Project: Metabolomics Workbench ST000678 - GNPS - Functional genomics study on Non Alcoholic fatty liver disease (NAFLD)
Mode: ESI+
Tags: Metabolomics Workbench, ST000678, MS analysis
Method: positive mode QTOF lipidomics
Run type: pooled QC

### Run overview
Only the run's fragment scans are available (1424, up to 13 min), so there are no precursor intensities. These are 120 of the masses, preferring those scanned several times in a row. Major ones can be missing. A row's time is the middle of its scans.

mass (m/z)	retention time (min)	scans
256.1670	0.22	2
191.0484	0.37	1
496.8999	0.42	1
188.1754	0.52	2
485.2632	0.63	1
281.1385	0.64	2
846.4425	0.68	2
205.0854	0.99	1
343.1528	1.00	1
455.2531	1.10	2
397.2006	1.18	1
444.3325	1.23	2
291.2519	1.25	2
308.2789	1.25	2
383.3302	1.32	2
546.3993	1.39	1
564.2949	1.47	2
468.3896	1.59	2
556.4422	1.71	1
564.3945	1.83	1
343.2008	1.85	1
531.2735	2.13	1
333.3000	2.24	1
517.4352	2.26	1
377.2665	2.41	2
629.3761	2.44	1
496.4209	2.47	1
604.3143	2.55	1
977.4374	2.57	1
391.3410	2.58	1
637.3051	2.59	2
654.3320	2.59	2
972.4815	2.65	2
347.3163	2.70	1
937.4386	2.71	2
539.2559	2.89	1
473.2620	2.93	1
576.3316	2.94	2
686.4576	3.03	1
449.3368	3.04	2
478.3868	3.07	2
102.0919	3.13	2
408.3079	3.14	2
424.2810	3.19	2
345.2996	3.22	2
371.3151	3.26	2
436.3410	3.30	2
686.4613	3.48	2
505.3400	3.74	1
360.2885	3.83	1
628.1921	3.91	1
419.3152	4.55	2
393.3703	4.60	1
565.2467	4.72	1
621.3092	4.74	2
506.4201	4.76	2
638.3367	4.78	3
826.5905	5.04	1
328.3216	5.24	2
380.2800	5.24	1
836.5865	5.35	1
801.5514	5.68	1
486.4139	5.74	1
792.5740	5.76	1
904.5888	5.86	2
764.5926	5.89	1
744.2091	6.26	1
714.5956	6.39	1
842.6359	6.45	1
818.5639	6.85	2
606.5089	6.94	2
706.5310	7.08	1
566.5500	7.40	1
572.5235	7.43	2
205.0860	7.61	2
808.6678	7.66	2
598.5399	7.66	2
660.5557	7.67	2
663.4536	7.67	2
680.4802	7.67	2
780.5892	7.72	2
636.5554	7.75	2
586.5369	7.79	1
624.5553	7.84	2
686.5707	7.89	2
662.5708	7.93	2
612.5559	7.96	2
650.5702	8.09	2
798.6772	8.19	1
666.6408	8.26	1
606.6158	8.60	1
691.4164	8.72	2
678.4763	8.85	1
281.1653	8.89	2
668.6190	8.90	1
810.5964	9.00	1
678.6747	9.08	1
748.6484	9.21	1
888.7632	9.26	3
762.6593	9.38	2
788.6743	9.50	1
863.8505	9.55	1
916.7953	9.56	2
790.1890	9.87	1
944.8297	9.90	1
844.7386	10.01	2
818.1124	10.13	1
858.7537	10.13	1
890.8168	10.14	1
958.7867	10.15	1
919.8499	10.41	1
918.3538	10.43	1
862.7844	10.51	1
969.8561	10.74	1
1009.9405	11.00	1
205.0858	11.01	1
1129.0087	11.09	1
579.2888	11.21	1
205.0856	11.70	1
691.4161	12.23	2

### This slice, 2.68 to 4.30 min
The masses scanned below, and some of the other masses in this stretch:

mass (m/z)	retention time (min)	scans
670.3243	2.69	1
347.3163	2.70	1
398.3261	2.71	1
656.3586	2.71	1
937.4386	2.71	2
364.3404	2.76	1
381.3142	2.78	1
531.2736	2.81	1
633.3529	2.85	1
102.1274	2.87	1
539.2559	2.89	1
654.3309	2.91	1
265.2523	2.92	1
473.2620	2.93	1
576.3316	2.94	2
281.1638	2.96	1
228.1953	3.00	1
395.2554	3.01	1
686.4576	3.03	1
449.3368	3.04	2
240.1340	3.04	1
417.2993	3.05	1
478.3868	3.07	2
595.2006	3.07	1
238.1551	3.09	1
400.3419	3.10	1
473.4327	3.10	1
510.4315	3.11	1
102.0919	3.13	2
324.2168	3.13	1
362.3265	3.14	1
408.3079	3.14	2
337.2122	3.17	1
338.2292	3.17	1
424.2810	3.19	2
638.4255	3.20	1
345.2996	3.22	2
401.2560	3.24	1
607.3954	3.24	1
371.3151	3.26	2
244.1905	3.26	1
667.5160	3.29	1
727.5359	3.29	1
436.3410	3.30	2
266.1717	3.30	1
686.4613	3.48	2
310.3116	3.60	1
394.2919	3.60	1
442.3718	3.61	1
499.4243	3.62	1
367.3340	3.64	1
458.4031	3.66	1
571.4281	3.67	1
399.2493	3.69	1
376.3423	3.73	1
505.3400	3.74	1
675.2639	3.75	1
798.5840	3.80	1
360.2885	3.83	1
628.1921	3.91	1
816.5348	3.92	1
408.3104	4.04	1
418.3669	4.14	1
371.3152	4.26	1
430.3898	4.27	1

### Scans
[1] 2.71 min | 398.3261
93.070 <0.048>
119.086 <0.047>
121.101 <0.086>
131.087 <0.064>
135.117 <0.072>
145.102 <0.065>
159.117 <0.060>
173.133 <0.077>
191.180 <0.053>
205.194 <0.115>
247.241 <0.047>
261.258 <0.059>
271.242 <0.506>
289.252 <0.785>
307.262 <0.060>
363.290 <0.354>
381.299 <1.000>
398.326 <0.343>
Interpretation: Composition C23H44NO4+; not identified further. Estimated probability 1.00. Class: Glycerolipids.
Peak assignments:
93.070: C7H9+
119.086: C9H11+
121.101: C9H13+
135.117: C10H15+
159.117: C12H15+
173.133: C13H17+
191.180: C14H23+
205.194: C15H25+ loss of C8H19NO4
247.241: C18H31+ loss of C5H13NO4
261.258: C19H33+ loss of C4H11NO4
271.242: C20H31+
289.252: C20H33O+
307.262: C20H35O2+ loss of C3H9NO2
363.290: C23H39O3+ loss of H2O + NH3
381.299: C23H41O4+ loss of NH3
398.326: C23H44NO4+ (precursor)

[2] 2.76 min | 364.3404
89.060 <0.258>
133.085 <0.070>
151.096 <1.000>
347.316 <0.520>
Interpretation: Likely 2-[2-(2-tetradecoxyethoxy)ethoxy]ethanol, CCCCCCCCCCCCCCOCCOCCOCCO or a close isomer (C20H42O4, [M+NH4]+). Estimated probability 0.72.
Peak assignments:
151.096: C6H15O4+
347.316: C20H43O4+ loss of NH3

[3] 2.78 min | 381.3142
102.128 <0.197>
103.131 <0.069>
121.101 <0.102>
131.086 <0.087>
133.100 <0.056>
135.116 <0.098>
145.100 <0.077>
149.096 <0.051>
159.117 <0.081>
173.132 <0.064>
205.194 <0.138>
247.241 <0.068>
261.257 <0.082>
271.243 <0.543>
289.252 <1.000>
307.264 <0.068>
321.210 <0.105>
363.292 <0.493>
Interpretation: Ion formula probably C27H41O+. Estimated probability 0.66.
Peak assignments:
121.101: C9H13+
131.086: C10H11+
133.100: C10H13+
135.116: C10H15+
145.100: C11H13+
149.096: C10H13O+
159.117: C12H15+
173.132: C13H17+
205.194: C15H25+ loss of C12H16O
247.241: C18H31+ loss of C9H10O
261.257: C19H33+ loss of C8H8O
271.243: C20H31+ loss of C7H10O
289.252: C20H33O+ loss of C7H8
Ranked candidates:
0.21 Secalciferol, C=C1CCC(O)CC1=CC=C1CCCC2(C)C1CCC2C(C)CCC(O)C(C)(C)O as [M+H-2H2O]+
0.07 C=C1C(=CC=C2CCCC3(C)C2CCC3C(C)CC=CC=O)CC(C)CC1C as [M+H]+
0.03 C=C(C)C=CCC(C)C1CCC2C3CC=C4CC(O)CCC4(C)C3=CCC12C as [M+H]+
0.69 something else

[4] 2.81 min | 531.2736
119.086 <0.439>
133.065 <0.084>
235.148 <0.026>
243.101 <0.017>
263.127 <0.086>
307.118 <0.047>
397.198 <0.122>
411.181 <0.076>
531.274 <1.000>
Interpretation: Ion formula probably C33H39O6+. This ion alone may not settle the call. Estimated probability 0.66.
Peak assignments:
119.086: C9H11+
133.065: C9H9O+
235.148: C18H19+
263.127: C15H19O4+
307.118: C16H19O6+
411.181: C24H27O6+ loss of C9H12
531.274: C33H39O6+ (precursor)

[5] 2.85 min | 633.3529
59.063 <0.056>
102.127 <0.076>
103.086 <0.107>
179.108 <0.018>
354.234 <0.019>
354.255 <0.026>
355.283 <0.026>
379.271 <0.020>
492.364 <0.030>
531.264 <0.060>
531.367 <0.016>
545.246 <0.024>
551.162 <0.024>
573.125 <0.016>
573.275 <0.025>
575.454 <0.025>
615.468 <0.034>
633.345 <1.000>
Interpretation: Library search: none. No confident formula. By mass alone: 103.086 C4H11N2O+, 102.127 C6H16N+.

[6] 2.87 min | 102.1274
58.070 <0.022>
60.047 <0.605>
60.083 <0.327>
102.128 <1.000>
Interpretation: Ion formula probably C6H16N+.

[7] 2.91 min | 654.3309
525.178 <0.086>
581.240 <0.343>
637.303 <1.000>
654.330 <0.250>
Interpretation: [M+NH4]+ of C33H50O8P2; best candidate, uncertain: CC(C)(C)c1ccc(OP2(=O)OCC3(CO2)COP(=O)(Oc2ccc(C(C)(C)C)cc2C(C)(C)C)OC3)c(C(C)(C)C)c1. Estimated probability 0.63.
Peak assignments:
525.178: C25H35O8P2+ loss of C8H19N
581.240: C29H43O8P2+ loss of C4H11N
637.303: C33H51O8P2+ loss of NH3
654.330: C33H54NO8P2+ (precursor)
Ranked candidates for C33H50O8P2 [M+NH4]+:
0.63 CC(C)(C)c1ccc(OP2(=O)OCC3(CO2)COP(=O)(Oc2ccc(C(C)(C)C)cc2C(C)(C)C)OC3)c(C(C)(C)C)c1
0.37 something else

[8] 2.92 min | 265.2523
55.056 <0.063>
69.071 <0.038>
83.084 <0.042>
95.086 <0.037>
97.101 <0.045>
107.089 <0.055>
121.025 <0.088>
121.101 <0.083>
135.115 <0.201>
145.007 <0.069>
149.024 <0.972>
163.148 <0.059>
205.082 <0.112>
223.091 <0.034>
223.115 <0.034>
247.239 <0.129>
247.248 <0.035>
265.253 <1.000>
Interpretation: Ion formula probably C18H33O+. This ion alone may not settle the call.

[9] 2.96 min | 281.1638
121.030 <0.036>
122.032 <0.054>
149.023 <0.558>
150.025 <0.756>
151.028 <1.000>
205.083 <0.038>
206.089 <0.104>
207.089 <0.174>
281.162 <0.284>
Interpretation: Ion formula probably C16H23O4+. What was isolated is the M+2 isotope of that ion.

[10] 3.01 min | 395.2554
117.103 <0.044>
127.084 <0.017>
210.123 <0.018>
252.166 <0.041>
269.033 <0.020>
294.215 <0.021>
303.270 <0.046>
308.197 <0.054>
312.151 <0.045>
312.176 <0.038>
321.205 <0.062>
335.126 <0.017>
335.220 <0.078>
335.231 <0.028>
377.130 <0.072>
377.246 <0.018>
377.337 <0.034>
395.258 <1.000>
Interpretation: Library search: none. No confident formula. Neutral losses: H2O to 377.246. By mass alone: 117.103 C5H13N2O+.

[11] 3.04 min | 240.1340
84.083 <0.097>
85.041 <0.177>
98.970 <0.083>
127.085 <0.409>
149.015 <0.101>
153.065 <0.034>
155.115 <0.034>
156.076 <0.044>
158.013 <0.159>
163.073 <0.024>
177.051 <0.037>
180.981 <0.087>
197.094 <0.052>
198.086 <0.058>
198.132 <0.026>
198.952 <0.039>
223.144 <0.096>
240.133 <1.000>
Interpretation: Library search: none. No confident formula. Neutral losses: C3H6 to 198.086. By mass alone: 156.076 C6H10N3O2+.

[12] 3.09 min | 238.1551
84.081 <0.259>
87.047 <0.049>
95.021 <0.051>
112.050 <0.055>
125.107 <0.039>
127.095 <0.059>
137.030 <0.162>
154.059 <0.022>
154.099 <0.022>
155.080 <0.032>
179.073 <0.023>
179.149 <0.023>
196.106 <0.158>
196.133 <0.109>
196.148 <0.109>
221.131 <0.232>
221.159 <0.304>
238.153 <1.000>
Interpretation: Ion formula probably C12H20N3O2+. This scan alone may not settle the call.

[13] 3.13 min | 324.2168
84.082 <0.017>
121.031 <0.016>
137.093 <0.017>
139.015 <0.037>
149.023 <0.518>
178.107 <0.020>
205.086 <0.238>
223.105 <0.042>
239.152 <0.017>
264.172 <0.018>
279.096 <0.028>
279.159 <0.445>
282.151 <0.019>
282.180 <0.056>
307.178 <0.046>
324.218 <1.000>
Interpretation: Ion formula probably C18H30NO4+. This spectrum alone may not be enough to confirm it. Estimated probability 0.75.
Peak assignments:
149.023: C8H5O3+
279.159: C16H23O4+ loss of C2H7N
324.218: C18H30NO4+ (precursor)
Ranked candidates for C18H26O4 [M+NH4]+:
0.28 Dipentyl phthalate, CCCCCOC(=O)c1ccccc1C(=O)OCCCCC
0.72 something else

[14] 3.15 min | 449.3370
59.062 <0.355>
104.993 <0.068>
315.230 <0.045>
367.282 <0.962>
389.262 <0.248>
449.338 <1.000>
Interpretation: Ion formula probably C26H45N2O4+. This ion alone may not settle the call.

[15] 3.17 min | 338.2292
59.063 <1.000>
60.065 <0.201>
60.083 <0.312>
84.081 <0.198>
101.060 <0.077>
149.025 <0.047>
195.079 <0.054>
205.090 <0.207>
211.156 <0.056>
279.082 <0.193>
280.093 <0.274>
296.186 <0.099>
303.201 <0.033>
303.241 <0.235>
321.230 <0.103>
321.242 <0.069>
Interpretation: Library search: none. No confident formula. By mass alone: 101.060 C5H9O2+, 84.081 C5H10N+. Possible markers: 84.081 (lysine or pipecolate immonium).

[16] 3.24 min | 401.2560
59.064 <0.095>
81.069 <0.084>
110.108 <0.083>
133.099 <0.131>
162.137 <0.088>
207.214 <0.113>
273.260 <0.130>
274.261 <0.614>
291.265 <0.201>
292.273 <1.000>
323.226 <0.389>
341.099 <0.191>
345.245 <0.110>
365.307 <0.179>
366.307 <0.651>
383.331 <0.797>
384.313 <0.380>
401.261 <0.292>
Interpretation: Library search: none. No confident formula. By mass alone: 81.069 C6H9+.

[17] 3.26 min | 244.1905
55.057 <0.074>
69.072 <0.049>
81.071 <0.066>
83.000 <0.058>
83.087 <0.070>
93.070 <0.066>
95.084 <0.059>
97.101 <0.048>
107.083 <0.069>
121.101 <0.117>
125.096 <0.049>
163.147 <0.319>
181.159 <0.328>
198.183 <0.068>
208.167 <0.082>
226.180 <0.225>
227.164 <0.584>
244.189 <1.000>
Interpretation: Composition C13H26NO3+; not identified further. Estimated probability 1.00.
Peak assignments:
93.070: C7H9+
97.101: C7H13+ loss of C6H13NO3
121.101: C9H13+
125.096: C8H13O+ loss of C5H13NO2
163.147: C12H19+
181.159: C12H21O+ loss of CH5NO2
226.180: C13H24NO2+ loss of H2O
227.164: C13H23O3+ loss of NH3
244.189: C13H26NO3+ (precursor)
Ranked candidates for C13H25NO3 [M+H]+:
0.11 13-amino-13-oxotridecanoic acid, NC(=O)CCCCCCCCCCCC(=O)O (in silico)
0.89 something else

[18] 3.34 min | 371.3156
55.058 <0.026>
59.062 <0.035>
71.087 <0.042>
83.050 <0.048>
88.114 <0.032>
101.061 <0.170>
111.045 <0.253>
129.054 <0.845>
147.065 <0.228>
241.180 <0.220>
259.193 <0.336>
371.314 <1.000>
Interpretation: [M+H]+ of Di(2-ethylhexyl) adipate (C22H42O4); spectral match. CCCCC(CC)COC(=O)CCCCC(=O)OCC(CC)CCCC.
Peak assignments:
83.050: C5H7O+
129.054: C6H9O3+
147.065: C6H11O4+
241.180: C14H25O3+ (*C(=O)CCCCC(=O)OCC(CC)CCCC)
371.314: C22H43O4+ (precursor)

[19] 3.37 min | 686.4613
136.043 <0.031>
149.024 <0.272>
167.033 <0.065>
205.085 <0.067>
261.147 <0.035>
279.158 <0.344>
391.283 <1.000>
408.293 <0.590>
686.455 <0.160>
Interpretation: Composition C40H64NO8+; not identified further. This ion alone may not settle the call. Estimated probability 0.93.
Peak assignments:
149.024: C8H5O3+
167.033: C8H7O4+
205.085: C12H13O3+
279.158: C16H23O4+
391.283: C24H39O4+
408.293: C20H42NO7+
686.455: C40H64NO8+ (precursor)

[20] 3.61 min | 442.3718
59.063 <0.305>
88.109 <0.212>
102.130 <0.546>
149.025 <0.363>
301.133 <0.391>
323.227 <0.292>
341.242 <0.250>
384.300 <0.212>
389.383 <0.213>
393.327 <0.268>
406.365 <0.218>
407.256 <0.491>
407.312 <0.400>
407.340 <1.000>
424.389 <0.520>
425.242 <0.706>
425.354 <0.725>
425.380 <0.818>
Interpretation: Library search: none. No confident formula.

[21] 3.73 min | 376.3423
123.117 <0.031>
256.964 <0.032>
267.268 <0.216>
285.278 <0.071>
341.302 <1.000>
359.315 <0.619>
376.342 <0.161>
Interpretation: Composition C21H46NO4+; not identified further. This ion alone may not settle the call.

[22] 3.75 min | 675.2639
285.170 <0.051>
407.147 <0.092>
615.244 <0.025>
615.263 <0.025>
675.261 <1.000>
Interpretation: Ion formula probably C34H43O14+. Estimated probability 0.57.
Peak assignments:
285.170: C15H25O5+
407.147: C24H23O6+
615.244: C32H39O12+ loss of C2H4O2
675.261: C34H43O14+ (precursor)

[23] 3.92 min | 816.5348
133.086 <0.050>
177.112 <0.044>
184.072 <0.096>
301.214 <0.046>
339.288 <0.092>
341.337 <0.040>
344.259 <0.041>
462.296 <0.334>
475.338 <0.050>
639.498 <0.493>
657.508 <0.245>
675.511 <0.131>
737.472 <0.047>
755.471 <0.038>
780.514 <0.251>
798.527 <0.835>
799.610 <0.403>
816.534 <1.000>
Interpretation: Ion formula probably C43H79NO11P+. Estimated probability 0.60.
Peak assignments:
184.072: C5H15NO4P+
339.288: C21H39O3+
344.259: C22H34NO2+
462.296: C23H45NO6P+
675.511: C41H72O5P+ loss of C2H7NO6
737.472: C41H70O9P+
780.514: C43H75NO9P+ loss of 2 H2O
798.527: C43H77NO10P+ loss of H2O
816.534: C43H79NO11P+ (precursor)

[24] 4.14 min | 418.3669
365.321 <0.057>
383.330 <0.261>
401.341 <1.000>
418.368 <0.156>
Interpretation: Composition C27H48NO2+; not identified further. Estimated probability 1.00.
Peak assignments:
365.321: C27H41+ loss of 2 H2O + NH3
383.330: C27H43O+ loss of H2O + NH3
401.341: C27H45O2+ loss of NH3
418.368: C27H48NO2+ (precursor)

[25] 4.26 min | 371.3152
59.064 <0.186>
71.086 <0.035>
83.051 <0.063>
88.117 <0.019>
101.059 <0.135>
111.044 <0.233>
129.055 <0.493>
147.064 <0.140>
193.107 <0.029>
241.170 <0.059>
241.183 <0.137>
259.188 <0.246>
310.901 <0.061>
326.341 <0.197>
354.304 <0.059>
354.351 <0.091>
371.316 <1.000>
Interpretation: Ion formula probably C22H43O4+. This ion alone may not settle the call.

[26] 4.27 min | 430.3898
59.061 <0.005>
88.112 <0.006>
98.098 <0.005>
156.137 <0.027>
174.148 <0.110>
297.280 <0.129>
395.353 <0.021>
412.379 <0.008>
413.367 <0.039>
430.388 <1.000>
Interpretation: C25H52NO4+; most likely C25H51NO4 as [M+H]+. No structure assigned. Estimated probability 0.96.
Peak assignments:
88.112: C5H14N+
174.148: C9H20NO2+
297.280: C19H37O2+ loss of C6H15NO2
395.353: C25H47O3+ loss of H2O + NH3
412.379: C25H50NO3+ loss of H2O
430.388: C25H52NO4+ (precursor)
Ranked candidates for C25H51NO4 [M+H]+:
0.17 CCCCCCCCCCCCCCCC(=O)OC(C)CN(CC(C)O)CC(C)O (in silico)
0.83 something else

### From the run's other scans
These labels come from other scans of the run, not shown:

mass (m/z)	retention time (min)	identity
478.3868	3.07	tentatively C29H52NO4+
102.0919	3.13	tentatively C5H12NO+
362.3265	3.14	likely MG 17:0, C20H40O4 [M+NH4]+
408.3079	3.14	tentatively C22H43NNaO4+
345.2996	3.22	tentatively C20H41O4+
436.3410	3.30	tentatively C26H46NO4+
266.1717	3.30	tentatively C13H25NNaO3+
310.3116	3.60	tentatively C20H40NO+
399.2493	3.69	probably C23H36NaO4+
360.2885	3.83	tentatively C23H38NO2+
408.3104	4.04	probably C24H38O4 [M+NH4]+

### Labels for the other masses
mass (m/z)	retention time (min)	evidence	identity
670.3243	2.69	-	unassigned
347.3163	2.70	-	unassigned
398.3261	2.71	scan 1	C23H44NO4+
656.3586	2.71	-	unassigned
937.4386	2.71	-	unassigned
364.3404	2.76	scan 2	likely 2-[2-(2-tetradecoxyethoxy)ethoxy]ethanol or an isomer, C20H42O4 [M+NH4]+, usually a lab contaminant
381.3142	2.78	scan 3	tentatively C27H41O+
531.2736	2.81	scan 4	tentatively C33H39O6+
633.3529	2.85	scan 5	unassigned
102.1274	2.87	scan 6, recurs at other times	tentatively C6H16N+ (perhaps background, or a peak's tail)
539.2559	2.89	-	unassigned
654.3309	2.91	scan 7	tentatively CC(C)(C)c1ccc(OP2(=O)OCC3(CO2)COP(=O)(Oc2ccc(C(C)(C)C)cc2C(C)(C)C)OC3)c(C(C)(C)C)c1, C33H50O8P2 [M+NH4]+, usually a lab contaminant
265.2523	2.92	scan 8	tentatively C18H33O+
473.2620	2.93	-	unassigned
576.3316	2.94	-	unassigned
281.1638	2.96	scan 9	perhaps an isotope peak of C16H23O4+
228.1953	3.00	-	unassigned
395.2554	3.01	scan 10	unassigned
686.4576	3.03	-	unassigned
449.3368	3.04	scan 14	tentatively C26H45N2O4+
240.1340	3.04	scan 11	unassigned
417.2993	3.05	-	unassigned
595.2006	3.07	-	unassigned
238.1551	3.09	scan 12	tentatively C12H20N3O2+
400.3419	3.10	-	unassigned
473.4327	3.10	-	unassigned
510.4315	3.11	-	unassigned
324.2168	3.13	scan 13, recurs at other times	tentatively C18H30NO4+ (perhaps background, or a peak's tail)
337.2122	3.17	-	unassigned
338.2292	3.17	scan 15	unassigned
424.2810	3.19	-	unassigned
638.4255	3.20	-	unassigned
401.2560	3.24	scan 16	unassigned
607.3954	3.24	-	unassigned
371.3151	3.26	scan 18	putatively Di(2-ethylhexyl) adipate, C22H42O4 [M+H]+, usually a lab contaminant
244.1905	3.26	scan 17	C13H26NO3+
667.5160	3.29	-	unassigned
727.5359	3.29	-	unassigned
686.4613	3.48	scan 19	probably C40H64NO8+
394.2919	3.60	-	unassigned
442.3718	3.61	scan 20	unassigned
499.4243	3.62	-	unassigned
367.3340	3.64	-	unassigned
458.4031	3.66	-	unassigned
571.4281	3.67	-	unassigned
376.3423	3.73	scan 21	probably C21H46NO4+
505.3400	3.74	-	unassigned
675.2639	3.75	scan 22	tentatively C34H43O14+
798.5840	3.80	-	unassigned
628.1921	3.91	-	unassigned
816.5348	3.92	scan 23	tentatively C43H79NO11P+
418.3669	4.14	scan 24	C27H48NO2+
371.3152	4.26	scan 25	tentatively C22H43O4+
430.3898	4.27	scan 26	probably C25H51NO4 [M+H]+